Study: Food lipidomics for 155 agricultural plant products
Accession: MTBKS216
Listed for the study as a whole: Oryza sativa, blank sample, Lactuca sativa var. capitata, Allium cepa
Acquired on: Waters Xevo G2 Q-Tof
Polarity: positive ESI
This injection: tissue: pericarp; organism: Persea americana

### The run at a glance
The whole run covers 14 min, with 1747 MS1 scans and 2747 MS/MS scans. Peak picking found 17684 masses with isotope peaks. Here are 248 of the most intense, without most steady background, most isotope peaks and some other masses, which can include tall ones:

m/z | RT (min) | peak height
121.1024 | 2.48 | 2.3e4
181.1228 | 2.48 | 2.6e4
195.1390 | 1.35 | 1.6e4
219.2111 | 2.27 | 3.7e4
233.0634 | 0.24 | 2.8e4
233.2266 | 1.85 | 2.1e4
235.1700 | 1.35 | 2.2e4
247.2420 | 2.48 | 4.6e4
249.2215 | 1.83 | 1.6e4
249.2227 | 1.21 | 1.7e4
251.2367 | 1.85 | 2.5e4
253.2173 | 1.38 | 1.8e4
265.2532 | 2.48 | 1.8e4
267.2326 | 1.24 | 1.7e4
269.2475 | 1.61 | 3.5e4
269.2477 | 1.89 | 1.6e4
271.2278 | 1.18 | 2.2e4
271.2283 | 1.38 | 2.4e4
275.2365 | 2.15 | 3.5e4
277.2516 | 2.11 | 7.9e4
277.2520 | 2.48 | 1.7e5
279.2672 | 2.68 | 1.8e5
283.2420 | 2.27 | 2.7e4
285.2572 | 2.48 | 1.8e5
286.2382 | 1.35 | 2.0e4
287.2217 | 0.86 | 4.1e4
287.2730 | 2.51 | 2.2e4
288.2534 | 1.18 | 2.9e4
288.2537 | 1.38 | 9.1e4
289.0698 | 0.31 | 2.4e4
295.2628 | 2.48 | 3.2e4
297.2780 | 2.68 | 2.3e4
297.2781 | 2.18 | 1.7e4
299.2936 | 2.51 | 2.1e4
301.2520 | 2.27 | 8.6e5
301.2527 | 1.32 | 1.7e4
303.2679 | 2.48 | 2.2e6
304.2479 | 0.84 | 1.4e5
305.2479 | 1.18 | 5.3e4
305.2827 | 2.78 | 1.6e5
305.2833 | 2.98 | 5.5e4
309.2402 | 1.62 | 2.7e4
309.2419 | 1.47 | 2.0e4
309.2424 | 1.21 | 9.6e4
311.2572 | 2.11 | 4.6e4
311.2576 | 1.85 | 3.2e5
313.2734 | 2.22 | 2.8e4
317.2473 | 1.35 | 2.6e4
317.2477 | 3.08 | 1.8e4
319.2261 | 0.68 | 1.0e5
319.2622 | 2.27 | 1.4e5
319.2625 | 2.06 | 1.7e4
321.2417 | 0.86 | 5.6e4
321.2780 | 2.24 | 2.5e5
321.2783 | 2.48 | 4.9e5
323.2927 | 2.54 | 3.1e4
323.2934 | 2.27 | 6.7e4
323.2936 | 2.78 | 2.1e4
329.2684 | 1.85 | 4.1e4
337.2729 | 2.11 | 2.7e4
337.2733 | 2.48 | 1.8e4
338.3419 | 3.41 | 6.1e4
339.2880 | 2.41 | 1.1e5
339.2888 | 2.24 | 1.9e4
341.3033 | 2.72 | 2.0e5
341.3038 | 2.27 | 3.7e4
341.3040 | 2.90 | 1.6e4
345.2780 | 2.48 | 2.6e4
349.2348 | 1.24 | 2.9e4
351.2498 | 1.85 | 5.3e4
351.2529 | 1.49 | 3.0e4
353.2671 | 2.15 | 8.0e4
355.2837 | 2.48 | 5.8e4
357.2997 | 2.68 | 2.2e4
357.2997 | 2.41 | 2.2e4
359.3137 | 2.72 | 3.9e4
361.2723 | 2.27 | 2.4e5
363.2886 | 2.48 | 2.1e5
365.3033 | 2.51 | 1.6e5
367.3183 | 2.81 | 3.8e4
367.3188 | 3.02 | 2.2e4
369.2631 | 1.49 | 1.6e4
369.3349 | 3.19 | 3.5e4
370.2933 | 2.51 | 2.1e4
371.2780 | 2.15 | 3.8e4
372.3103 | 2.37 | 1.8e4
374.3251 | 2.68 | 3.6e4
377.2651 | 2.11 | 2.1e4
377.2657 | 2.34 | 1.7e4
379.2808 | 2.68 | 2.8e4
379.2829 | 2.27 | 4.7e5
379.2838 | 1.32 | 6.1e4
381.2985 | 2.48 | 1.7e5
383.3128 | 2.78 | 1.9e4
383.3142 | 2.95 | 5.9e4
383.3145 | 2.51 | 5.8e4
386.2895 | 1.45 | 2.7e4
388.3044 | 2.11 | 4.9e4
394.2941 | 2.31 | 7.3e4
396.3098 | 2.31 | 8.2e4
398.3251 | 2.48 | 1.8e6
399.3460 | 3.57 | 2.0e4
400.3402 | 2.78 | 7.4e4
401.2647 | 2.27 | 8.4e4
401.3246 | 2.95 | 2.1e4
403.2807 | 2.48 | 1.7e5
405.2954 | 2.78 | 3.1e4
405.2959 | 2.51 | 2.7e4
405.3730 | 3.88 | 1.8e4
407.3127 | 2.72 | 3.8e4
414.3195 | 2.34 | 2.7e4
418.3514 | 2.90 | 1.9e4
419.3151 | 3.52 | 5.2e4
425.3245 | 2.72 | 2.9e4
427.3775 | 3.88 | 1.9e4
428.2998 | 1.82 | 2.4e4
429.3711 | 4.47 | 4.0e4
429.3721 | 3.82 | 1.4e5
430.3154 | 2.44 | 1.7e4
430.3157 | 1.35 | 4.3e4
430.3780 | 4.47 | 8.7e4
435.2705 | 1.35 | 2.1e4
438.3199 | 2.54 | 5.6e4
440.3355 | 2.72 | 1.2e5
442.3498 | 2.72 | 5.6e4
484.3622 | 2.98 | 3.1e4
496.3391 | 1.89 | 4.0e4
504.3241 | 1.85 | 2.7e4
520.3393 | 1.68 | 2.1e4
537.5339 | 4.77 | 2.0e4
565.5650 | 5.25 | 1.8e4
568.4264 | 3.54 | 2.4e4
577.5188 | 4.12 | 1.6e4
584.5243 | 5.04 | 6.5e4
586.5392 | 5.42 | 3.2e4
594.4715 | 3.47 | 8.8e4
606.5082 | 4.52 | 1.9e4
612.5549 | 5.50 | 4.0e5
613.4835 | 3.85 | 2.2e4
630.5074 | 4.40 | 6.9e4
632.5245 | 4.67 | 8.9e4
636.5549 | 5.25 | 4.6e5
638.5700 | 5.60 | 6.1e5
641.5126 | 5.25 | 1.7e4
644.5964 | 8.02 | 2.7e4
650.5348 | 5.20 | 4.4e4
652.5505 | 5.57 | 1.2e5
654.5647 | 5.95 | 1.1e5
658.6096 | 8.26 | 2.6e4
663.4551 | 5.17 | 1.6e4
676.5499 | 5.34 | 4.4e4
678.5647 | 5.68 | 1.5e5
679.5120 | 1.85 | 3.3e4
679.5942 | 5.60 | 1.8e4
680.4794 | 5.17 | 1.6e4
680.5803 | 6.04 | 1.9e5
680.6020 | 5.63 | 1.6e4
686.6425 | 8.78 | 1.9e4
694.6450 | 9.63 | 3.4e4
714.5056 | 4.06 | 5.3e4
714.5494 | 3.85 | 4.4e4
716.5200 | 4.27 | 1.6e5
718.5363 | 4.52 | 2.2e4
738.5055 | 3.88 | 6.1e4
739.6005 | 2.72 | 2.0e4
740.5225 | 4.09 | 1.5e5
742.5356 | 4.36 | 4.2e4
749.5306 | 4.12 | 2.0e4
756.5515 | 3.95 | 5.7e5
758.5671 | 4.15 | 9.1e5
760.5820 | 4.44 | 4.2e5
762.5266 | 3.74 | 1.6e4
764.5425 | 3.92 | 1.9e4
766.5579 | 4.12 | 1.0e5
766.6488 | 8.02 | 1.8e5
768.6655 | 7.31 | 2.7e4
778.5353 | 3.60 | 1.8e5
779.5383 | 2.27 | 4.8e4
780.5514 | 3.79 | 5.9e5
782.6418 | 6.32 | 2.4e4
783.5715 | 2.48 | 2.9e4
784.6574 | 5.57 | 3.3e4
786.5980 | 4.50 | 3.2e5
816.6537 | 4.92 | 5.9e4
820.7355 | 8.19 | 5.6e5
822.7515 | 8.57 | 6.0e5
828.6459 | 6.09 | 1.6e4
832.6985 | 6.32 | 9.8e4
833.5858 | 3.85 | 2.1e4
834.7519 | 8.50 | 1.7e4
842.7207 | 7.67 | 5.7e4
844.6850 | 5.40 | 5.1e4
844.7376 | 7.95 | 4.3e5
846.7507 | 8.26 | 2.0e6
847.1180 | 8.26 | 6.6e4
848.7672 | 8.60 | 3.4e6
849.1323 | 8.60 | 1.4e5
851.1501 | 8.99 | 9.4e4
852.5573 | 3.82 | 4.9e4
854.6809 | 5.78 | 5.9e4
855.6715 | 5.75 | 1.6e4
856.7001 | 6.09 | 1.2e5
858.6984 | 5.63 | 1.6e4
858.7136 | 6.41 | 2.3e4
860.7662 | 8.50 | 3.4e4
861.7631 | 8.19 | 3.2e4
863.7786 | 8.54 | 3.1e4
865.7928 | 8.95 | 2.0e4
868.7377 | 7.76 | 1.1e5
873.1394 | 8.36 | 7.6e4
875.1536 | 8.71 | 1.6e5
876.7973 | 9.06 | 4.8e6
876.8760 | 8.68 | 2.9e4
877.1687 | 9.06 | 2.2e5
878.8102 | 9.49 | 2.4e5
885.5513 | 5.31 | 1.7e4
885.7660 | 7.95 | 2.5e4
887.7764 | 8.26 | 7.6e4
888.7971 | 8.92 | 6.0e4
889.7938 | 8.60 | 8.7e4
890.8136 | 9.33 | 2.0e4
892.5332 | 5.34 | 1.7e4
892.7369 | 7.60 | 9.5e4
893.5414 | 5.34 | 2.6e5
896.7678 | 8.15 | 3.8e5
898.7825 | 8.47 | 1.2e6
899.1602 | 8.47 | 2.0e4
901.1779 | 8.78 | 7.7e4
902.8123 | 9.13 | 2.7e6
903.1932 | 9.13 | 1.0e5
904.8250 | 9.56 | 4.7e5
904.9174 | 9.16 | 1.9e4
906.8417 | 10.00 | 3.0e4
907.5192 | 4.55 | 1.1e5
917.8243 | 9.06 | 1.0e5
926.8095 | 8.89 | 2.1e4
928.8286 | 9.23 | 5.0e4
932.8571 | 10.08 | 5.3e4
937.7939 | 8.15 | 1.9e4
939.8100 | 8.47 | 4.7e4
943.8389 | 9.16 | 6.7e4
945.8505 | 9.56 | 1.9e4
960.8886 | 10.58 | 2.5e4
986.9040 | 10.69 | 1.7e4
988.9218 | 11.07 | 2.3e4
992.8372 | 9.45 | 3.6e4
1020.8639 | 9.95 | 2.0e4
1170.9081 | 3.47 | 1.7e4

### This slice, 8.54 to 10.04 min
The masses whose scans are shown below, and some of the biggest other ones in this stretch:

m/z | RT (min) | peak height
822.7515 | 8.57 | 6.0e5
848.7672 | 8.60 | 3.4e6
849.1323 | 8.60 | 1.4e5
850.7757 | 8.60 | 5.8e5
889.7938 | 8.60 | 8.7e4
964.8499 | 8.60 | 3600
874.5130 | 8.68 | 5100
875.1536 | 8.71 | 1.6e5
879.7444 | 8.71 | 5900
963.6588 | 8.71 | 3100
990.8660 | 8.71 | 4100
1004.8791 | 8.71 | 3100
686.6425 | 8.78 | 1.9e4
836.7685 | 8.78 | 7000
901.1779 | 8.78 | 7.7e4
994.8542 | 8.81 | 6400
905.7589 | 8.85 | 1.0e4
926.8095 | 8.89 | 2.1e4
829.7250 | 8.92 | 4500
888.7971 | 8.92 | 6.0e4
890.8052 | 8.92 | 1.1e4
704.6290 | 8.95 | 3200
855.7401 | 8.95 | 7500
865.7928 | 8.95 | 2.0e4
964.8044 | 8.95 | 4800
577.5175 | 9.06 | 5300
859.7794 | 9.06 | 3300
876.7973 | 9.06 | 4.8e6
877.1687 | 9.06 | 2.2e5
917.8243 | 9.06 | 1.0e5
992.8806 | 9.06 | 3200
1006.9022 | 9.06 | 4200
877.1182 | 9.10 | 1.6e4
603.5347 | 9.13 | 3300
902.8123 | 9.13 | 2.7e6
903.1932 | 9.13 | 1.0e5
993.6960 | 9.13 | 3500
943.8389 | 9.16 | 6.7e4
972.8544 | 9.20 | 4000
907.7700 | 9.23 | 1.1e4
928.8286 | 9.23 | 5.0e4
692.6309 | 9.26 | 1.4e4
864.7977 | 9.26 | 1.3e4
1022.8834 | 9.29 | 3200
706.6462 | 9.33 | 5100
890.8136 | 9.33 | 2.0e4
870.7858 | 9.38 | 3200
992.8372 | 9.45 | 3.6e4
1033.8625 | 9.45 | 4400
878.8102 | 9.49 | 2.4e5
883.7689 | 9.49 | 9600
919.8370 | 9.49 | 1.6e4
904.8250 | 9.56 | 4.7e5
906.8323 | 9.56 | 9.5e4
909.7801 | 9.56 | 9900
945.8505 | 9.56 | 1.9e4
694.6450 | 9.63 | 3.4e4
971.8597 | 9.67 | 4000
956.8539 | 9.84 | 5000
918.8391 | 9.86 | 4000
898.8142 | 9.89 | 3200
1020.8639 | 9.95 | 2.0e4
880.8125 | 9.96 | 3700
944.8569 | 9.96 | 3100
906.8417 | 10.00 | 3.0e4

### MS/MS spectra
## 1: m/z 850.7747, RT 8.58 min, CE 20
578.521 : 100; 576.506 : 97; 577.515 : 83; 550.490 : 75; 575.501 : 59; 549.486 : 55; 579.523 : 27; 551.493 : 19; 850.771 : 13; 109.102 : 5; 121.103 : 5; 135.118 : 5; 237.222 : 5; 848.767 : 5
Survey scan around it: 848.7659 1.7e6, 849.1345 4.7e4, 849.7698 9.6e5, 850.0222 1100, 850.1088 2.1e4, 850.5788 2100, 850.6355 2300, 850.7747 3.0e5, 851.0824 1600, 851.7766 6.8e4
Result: Composition C53H102NO6+; not identified further. What was isolated is the M+2 isotope of that ion.

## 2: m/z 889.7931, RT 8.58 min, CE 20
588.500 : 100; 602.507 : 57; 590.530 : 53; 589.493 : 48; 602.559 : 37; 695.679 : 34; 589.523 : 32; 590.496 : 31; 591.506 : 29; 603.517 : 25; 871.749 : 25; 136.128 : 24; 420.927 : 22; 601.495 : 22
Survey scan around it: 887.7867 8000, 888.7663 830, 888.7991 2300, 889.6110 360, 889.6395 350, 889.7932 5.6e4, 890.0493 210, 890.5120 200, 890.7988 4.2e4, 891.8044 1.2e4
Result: Composition C55H105N2O6+; not identified further. This ion alone may not settle the call. Confidence 0.98.
Fragment ions:
588.500 C37H66NO4+
589.493 C36H65N2O4+
590.530 C38H70O4+•
591.506 C36H67N2O4+
695.679 C47H87N2O+

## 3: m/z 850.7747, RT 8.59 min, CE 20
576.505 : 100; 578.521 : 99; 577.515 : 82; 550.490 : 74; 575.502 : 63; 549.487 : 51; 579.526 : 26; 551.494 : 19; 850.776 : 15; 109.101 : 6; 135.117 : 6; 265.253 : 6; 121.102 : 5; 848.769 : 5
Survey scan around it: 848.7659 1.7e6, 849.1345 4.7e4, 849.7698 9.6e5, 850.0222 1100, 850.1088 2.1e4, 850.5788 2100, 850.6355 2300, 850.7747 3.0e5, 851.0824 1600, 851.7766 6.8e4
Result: Composition C53H102NO6+; not identified further. What was isolated is the M+2 isotope of that ion.

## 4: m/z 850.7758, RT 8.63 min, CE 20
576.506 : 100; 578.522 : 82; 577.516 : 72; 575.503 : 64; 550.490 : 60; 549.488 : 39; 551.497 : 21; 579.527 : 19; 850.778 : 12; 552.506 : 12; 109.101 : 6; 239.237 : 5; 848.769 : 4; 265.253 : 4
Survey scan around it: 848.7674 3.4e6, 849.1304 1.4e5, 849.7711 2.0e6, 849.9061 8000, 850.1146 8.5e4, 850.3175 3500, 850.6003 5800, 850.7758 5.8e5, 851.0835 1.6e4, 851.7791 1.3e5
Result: Composition C53H102NO6+; not identified further. What was isolated is the M+2 isotope of that ion.

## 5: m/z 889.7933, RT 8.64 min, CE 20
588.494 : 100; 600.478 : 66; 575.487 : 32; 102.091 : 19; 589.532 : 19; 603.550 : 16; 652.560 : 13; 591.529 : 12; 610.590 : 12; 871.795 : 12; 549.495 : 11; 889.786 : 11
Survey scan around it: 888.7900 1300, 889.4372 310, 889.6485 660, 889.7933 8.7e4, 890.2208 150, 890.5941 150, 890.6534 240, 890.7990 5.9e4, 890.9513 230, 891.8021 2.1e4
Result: Composition C55H105N2O6+; not identified further. This ion alone may not settle the call.

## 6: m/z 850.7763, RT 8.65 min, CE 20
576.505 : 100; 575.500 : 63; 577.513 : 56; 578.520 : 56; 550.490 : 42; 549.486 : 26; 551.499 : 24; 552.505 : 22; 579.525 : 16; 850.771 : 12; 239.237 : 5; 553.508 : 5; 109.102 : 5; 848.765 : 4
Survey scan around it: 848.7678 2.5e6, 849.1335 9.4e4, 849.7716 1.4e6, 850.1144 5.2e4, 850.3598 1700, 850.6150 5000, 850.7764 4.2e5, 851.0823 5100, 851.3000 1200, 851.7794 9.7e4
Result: Composition C53H102NO6+; not identified further. What was isolated is the M+2 isotope of that ion.

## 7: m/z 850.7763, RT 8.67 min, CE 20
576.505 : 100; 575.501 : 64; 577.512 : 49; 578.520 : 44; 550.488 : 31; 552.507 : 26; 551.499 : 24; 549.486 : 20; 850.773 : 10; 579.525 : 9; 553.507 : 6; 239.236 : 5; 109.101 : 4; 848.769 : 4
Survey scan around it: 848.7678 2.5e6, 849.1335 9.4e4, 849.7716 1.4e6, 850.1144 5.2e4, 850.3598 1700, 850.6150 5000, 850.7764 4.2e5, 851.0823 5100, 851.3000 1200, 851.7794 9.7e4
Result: Composition C53H102NO6+; not identified further. What was isolated is the M+2 isotope of that ion.

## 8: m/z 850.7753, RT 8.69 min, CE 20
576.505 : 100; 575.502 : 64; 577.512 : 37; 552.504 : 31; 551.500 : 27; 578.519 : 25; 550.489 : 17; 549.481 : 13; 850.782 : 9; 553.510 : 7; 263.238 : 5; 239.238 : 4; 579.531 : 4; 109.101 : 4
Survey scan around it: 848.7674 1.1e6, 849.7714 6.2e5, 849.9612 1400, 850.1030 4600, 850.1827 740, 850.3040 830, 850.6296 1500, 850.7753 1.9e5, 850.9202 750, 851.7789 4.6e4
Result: Composition C53H102NO6+; not identified further. What was isolated is the M+2 isotope of that ion.

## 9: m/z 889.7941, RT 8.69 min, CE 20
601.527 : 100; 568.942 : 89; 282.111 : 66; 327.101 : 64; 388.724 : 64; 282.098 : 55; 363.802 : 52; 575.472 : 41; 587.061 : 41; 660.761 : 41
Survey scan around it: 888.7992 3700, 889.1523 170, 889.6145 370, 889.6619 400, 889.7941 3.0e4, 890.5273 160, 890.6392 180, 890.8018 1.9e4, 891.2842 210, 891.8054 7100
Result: Composition C55H105N2O6+; not identified further. This ion alone may not settle the call.

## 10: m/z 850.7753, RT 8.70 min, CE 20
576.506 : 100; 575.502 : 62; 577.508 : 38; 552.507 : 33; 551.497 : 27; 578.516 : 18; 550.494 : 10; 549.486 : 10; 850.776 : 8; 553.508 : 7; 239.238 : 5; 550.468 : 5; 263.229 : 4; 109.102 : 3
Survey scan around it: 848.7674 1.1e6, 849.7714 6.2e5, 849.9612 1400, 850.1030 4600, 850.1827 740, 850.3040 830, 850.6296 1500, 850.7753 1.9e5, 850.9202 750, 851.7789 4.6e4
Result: Composition C53H102NO6+; not identified further. What was isolated is the M+2 isotope of that ion.

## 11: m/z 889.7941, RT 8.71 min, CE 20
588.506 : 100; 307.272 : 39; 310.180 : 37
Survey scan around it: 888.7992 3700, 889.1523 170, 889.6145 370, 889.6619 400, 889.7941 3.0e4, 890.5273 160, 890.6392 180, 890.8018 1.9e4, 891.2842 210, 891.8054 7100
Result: Best ion formula, uncertain: C55H105N2O6+. This ion alone may not settle the call. Confidence 0.88.
Fragment ions:
310.180 C20H24NO2+

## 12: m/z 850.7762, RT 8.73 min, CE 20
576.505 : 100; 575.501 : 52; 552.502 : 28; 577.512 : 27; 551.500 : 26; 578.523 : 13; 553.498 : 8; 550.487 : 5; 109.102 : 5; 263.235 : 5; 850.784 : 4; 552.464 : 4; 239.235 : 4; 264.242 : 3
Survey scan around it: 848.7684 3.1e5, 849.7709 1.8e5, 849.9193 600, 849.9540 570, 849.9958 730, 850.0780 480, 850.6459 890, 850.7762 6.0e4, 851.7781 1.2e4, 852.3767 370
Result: Composition C53H102NO6+; not identified further. What was isolated is the M+2 isotope of that ion.

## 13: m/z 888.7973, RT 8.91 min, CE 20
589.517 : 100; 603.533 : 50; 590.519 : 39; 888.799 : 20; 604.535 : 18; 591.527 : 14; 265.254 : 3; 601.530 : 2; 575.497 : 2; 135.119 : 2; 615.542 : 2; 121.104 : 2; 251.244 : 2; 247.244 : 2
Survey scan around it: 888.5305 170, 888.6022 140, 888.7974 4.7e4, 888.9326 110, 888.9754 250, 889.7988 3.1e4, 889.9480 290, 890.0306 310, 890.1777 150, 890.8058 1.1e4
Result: triacylglycerol; TG 53:3; C56H102O6; [M+NH4]+.
Fragment ions:
589.517 C38H69O4+
603.533 C39H71O4+
888.799 C56H106NO6+ (precursor)

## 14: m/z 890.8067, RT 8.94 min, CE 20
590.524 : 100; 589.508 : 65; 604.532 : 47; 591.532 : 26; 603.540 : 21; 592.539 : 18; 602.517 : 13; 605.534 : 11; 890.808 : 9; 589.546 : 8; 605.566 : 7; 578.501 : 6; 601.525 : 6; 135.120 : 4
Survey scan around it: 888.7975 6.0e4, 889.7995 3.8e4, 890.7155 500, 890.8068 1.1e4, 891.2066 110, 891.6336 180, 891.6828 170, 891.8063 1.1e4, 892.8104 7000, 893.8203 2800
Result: Best ion formula, uncertain: C56H106NO6+. What was isolated is the M+2 isotope of that ion. Confidence 0.65.

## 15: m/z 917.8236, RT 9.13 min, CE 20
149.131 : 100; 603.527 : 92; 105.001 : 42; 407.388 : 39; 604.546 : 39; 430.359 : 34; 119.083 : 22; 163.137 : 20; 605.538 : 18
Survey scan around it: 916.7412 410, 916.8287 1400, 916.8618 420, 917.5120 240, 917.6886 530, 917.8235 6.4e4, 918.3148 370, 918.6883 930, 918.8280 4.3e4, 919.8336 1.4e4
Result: Best ion formula, uncertain: C57H109N2O6+. This ion alone may not settle the call. Confidence 0.87.
Fragment ions:
149.131 C11H17+
407.388 C27H51O2+
430.359 C32H46+•
603.527 C34H71N2O6+
604.546 C39H72O4+•
605.538 C38H71NO4+•

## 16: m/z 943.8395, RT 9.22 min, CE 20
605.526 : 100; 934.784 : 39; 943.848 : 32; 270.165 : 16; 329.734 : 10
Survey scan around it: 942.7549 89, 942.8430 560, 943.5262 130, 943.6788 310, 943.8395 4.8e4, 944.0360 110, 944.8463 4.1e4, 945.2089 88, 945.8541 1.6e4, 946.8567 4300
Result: Composition C59H111N2O6+; not identified further. This ion alone may not settle the call. Confidence 0.98.
Fragment ions:
605.526 C37H69N2O4+
943.848 C59H111N2O6+ (precursor)

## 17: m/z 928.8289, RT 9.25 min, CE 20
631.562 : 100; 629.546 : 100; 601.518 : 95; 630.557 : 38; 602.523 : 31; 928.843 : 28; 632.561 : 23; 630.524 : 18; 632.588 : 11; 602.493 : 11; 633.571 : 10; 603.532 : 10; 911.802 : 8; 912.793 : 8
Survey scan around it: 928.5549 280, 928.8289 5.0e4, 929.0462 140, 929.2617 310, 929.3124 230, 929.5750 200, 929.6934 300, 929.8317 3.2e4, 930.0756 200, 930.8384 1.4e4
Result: Composition C59H110NO6+; not identified further. Confidence 0.99.
Fragment ions:
601.518 C39H69O4+
602.493 C38H66O5+•
603.532 C39H71O4+
630.524 C40H70O5+•
630.557 C41H74O4+•
631.562 C41H75O4+
632.561 C40H74NO4+
911.802 C59H107O6+
928.843 C59H110NO6+ (precursor)

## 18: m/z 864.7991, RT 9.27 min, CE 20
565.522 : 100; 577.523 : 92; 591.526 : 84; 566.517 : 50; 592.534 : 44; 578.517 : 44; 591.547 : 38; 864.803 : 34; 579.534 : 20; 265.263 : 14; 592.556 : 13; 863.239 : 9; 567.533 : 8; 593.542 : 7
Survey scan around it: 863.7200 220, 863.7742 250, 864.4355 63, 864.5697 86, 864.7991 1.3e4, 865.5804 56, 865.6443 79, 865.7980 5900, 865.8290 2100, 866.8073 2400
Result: Composition C54H106NO6+; not identified further. Confidence 0.99.
Fragment ions:
565.522 C36H69O4+
566.517 C35H68NO4+
567.533 C36H71O4+
577.523 C37H69O4+
578.517 C36H68NO4+
579.534 C37H71O4+
591.526 C37H69NO4+•
864.803 C54H106NO6+ (precursor)

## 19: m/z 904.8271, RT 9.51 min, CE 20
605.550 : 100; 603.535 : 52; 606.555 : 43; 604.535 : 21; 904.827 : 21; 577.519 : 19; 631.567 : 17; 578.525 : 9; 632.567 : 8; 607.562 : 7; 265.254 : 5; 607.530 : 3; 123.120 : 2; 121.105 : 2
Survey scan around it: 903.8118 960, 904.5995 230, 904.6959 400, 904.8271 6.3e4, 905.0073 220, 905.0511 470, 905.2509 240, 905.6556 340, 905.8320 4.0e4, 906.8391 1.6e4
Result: [M+NH4]+ of TG 54:2, C57H106O6 (rule-based lipid annotation).
Fragment ions:
265.254 C18H33O+
577.519 C37H69O4+
603.535 C39H71O4+
605.550 C39H73O4+
631.567 C41H75O4+
904.827 C57H110NO6+ (precursor)

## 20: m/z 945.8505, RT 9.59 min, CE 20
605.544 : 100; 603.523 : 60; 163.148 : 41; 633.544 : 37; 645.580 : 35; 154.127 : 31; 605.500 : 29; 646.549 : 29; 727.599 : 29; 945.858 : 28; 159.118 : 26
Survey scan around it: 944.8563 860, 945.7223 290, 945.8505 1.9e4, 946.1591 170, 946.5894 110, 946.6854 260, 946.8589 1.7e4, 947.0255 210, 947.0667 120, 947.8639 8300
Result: Best ion formula, uncertain: C59H113N2O6+. This ion alone may not settle the call. Confidence 0.64.
Fragment ions:
159.118 C12H15+
163.148 C12H19+
603.523 C38H69NO4+•
605.500 C37H67NO5+•
605.544 C34H73N2O6+
633.544 C40H73O5+
646.549 C41H74O5+•
945.858 C59H113N2O6+ (precursor)

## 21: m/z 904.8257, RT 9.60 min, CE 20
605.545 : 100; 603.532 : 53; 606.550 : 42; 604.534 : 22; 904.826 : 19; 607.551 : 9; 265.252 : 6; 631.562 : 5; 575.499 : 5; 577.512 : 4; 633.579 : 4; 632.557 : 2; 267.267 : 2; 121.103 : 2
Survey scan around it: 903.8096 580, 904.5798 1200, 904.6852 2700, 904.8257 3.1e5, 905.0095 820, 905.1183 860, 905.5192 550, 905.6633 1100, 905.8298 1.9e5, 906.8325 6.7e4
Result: Level 3: TG 54:2 | C57H106O6 | [M+NH4]+.
Fragment ions:
265.252 C18H33O+
603.532 C39H71O4+
904.826 C57H110NO6+ (precursor)

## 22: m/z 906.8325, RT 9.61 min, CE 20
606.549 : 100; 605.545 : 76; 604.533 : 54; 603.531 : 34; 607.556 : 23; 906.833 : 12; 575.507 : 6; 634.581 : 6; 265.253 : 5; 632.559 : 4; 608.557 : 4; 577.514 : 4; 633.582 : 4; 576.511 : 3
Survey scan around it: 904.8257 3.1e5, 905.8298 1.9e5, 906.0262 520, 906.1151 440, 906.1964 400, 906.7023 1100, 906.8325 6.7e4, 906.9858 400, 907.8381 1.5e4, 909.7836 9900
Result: Best ion formula, uncertain: C57H110NO6+. What was isolated is the M+2 isotope of that ion. Confidence 0.85.

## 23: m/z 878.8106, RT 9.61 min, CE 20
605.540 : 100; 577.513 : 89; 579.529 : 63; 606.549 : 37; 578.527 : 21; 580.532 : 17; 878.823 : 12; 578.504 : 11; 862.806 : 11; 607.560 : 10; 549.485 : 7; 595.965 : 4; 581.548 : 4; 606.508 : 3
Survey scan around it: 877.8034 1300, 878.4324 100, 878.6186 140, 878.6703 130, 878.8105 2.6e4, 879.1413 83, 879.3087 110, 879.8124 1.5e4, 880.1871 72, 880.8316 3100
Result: Composition C55H108NO6+; not identified further. This scan alone may not settle the call.

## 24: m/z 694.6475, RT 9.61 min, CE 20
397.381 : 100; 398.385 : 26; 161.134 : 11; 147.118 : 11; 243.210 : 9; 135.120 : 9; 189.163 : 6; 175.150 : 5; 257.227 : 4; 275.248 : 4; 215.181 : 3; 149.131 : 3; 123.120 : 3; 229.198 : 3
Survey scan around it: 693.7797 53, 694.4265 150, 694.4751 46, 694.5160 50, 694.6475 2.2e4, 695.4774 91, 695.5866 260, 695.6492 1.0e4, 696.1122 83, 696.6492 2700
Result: Likely SE 29:1/18:2, CCCCCC=CC=CCCCCCCCCC(=O)OC1CCC2(C)C(=CCC3C2CCC2(C)C(C(C)CCC(CC)C(C)C)CCC32)C1 or a close isomer (C47H80O2, [M+NH4]+). Confidence 0.72. Likely class: Steroids and steroid derivatives. This scan alone may not settle the call.
Ranked candidates for C47H80O2 [M+NH4]+:
SE 29:1/18:2, CCCCCC=CCC=CCCCCCCCC(=O)OC1CCC2(C)C(=CCC3C2CCC2(C)C(C(C)CCC(CC)C(C)C)CCC32)C1 0.28
CCCCCCC=CC=CCCCCCCCC(=O)OC1CCC2(C)C(=CCC3C2CCC2(C)C(C(C)CCC(CC)C(C)C)CCC32)C1 0.15
CC=C(CCC(C)C1CCC2C3CC=C4CC(OC(=O)CCCCCCCC=CCCCCCCCC)CCC4(C)C3CCC12C)C(C)C 0.05
CCCCCCCCCC=CC=CCCCCCC(=O)OC1CCC2(C)C(=CCC3C2CCC2(C)C(C(C)CCC(C)C(C)C)CCC32)C1 0.03
none of these 0.49
Fragment ions:
189.163 C14H21+
243.210 C18H27+
397.381 C29H49+

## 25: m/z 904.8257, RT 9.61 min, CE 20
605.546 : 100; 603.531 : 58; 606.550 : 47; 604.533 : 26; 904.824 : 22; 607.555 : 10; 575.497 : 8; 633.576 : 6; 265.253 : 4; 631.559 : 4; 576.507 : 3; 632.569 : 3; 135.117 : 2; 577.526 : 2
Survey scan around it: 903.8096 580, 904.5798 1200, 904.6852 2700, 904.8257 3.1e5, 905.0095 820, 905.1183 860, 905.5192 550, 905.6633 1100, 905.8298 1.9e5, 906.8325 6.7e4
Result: Composition C57H110NO6+; not identified further. This scan alone may not settle the call.

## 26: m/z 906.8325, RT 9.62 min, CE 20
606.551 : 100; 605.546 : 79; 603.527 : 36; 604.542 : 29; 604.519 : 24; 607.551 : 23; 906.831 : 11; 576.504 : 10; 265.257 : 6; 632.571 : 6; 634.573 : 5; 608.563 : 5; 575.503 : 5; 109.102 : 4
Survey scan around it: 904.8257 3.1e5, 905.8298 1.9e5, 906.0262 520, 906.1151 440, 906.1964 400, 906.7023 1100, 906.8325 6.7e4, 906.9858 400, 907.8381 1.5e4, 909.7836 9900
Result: Best ion formula, uncertain: C57H110NO6+. What was isolated is the M+2 isotope of that ion.

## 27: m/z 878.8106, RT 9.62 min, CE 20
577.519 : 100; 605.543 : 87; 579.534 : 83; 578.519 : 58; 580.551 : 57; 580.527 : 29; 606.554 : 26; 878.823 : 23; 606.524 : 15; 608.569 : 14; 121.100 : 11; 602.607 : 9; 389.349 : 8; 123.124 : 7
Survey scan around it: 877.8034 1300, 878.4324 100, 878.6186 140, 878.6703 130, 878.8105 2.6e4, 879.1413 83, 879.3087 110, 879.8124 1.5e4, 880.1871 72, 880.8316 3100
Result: Composition C55H108NO6+; not identified further. This scan alone may not settle the call.

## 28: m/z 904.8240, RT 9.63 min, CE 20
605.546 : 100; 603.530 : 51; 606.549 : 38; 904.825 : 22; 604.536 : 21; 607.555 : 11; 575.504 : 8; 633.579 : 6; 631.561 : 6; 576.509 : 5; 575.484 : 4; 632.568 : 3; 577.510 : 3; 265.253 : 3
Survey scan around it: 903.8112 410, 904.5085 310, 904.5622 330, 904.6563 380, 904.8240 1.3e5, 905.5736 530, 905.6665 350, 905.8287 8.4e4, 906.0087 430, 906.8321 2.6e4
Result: Composition C57H110NO6+; not identified further. This scan alone may not settle the call.

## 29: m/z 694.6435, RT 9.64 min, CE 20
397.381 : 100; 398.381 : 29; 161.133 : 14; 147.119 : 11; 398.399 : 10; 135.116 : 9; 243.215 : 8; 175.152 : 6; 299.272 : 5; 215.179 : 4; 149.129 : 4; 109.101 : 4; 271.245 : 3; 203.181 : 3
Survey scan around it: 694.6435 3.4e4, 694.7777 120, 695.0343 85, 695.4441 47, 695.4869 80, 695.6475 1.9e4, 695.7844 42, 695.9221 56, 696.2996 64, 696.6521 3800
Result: Composition C47H84NO2+; not identified further. Confidence 0.99.
Fragment ions:
135.116 C10H15+
161.133 C12H17+
215.179 C16H23+
299.272 C22H35+
397.381 C29H49+
398.381 C28H48N+
398.399 C25H52NO2+

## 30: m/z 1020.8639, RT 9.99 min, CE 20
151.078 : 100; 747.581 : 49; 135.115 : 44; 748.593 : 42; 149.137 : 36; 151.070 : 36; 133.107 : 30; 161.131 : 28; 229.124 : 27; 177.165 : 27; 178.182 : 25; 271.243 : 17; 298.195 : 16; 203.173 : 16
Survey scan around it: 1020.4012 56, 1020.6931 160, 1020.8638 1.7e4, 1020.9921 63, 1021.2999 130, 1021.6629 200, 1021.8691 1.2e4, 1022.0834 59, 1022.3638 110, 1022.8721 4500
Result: No confident match or formula.

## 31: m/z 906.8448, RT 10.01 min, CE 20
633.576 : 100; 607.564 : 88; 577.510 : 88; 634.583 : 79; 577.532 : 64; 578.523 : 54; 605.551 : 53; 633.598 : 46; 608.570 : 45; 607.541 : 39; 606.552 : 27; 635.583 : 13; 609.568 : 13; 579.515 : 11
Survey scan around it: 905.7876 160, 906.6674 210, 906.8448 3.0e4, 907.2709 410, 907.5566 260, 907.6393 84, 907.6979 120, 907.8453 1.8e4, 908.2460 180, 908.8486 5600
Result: Composition C57H112NO6+; not identified further.

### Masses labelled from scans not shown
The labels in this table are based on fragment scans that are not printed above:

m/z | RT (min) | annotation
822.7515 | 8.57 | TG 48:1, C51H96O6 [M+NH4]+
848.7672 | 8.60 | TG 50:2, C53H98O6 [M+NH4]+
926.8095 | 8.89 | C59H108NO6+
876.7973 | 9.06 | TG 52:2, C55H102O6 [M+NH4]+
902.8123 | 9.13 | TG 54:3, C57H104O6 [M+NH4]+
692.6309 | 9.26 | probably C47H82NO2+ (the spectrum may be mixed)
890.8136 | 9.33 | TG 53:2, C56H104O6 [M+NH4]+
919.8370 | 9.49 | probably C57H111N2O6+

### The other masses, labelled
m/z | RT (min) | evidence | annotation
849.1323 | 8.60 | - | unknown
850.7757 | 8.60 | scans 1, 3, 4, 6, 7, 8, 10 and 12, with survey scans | probably an isotope peak of 848.7672
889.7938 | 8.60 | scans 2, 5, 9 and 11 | probably C55H105N2O6+
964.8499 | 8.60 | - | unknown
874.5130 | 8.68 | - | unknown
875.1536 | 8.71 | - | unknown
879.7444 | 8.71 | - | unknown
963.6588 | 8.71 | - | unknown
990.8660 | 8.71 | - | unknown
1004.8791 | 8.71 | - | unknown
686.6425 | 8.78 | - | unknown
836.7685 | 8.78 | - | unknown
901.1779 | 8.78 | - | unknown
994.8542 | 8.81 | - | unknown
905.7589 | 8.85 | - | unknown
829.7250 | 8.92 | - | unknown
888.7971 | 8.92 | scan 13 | TG 53:3, C56H102O6 [M+NH4]+
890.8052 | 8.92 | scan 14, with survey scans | probably an isotope peak of 888.7971
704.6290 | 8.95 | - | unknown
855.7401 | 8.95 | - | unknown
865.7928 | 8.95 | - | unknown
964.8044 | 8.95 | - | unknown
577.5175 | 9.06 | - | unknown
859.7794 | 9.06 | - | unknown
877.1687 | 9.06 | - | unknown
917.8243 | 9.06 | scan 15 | tentatively C57H109N2O6+
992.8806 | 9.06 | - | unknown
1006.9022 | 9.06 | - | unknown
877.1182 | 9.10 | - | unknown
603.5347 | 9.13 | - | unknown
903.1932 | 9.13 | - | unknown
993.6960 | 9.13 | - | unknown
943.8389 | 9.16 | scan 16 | probably C59H111N2O6+
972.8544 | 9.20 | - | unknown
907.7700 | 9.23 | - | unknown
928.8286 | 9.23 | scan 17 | C59H110NO6+
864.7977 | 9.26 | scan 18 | C54H106NO6+
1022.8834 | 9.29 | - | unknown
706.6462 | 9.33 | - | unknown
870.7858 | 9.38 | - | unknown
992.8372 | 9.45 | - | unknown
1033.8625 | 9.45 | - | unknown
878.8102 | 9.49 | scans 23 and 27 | probably C55H108NO6+
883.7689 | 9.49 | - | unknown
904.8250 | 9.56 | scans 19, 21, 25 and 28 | TG 54:2, C57H106O6 [M+NH4]+
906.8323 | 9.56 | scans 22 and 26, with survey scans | probably an isotope peak of 904.8250
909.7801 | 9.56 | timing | probably [M+Na]+ of the molecule that gives 904.8250 (TG 54:2)
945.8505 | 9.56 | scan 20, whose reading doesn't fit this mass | unknown
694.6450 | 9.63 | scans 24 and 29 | likely SE 29:1/18:2 or an isomer, C47H80O2 [M+NH4]+
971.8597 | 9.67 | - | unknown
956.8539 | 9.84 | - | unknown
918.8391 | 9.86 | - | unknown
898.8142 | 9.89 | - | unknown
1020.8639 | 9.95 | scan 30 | unknown
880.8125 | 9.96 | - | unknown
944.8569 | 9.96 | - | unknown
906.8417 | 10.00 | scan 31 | probably C57H112NO6+

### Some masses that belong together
- At 9.56 min, 2 masses probably come from one molecule, TG 54:2 (C57H106O6): 904.8250 [M+NH4]+ and 909.7801 [M+Na]+.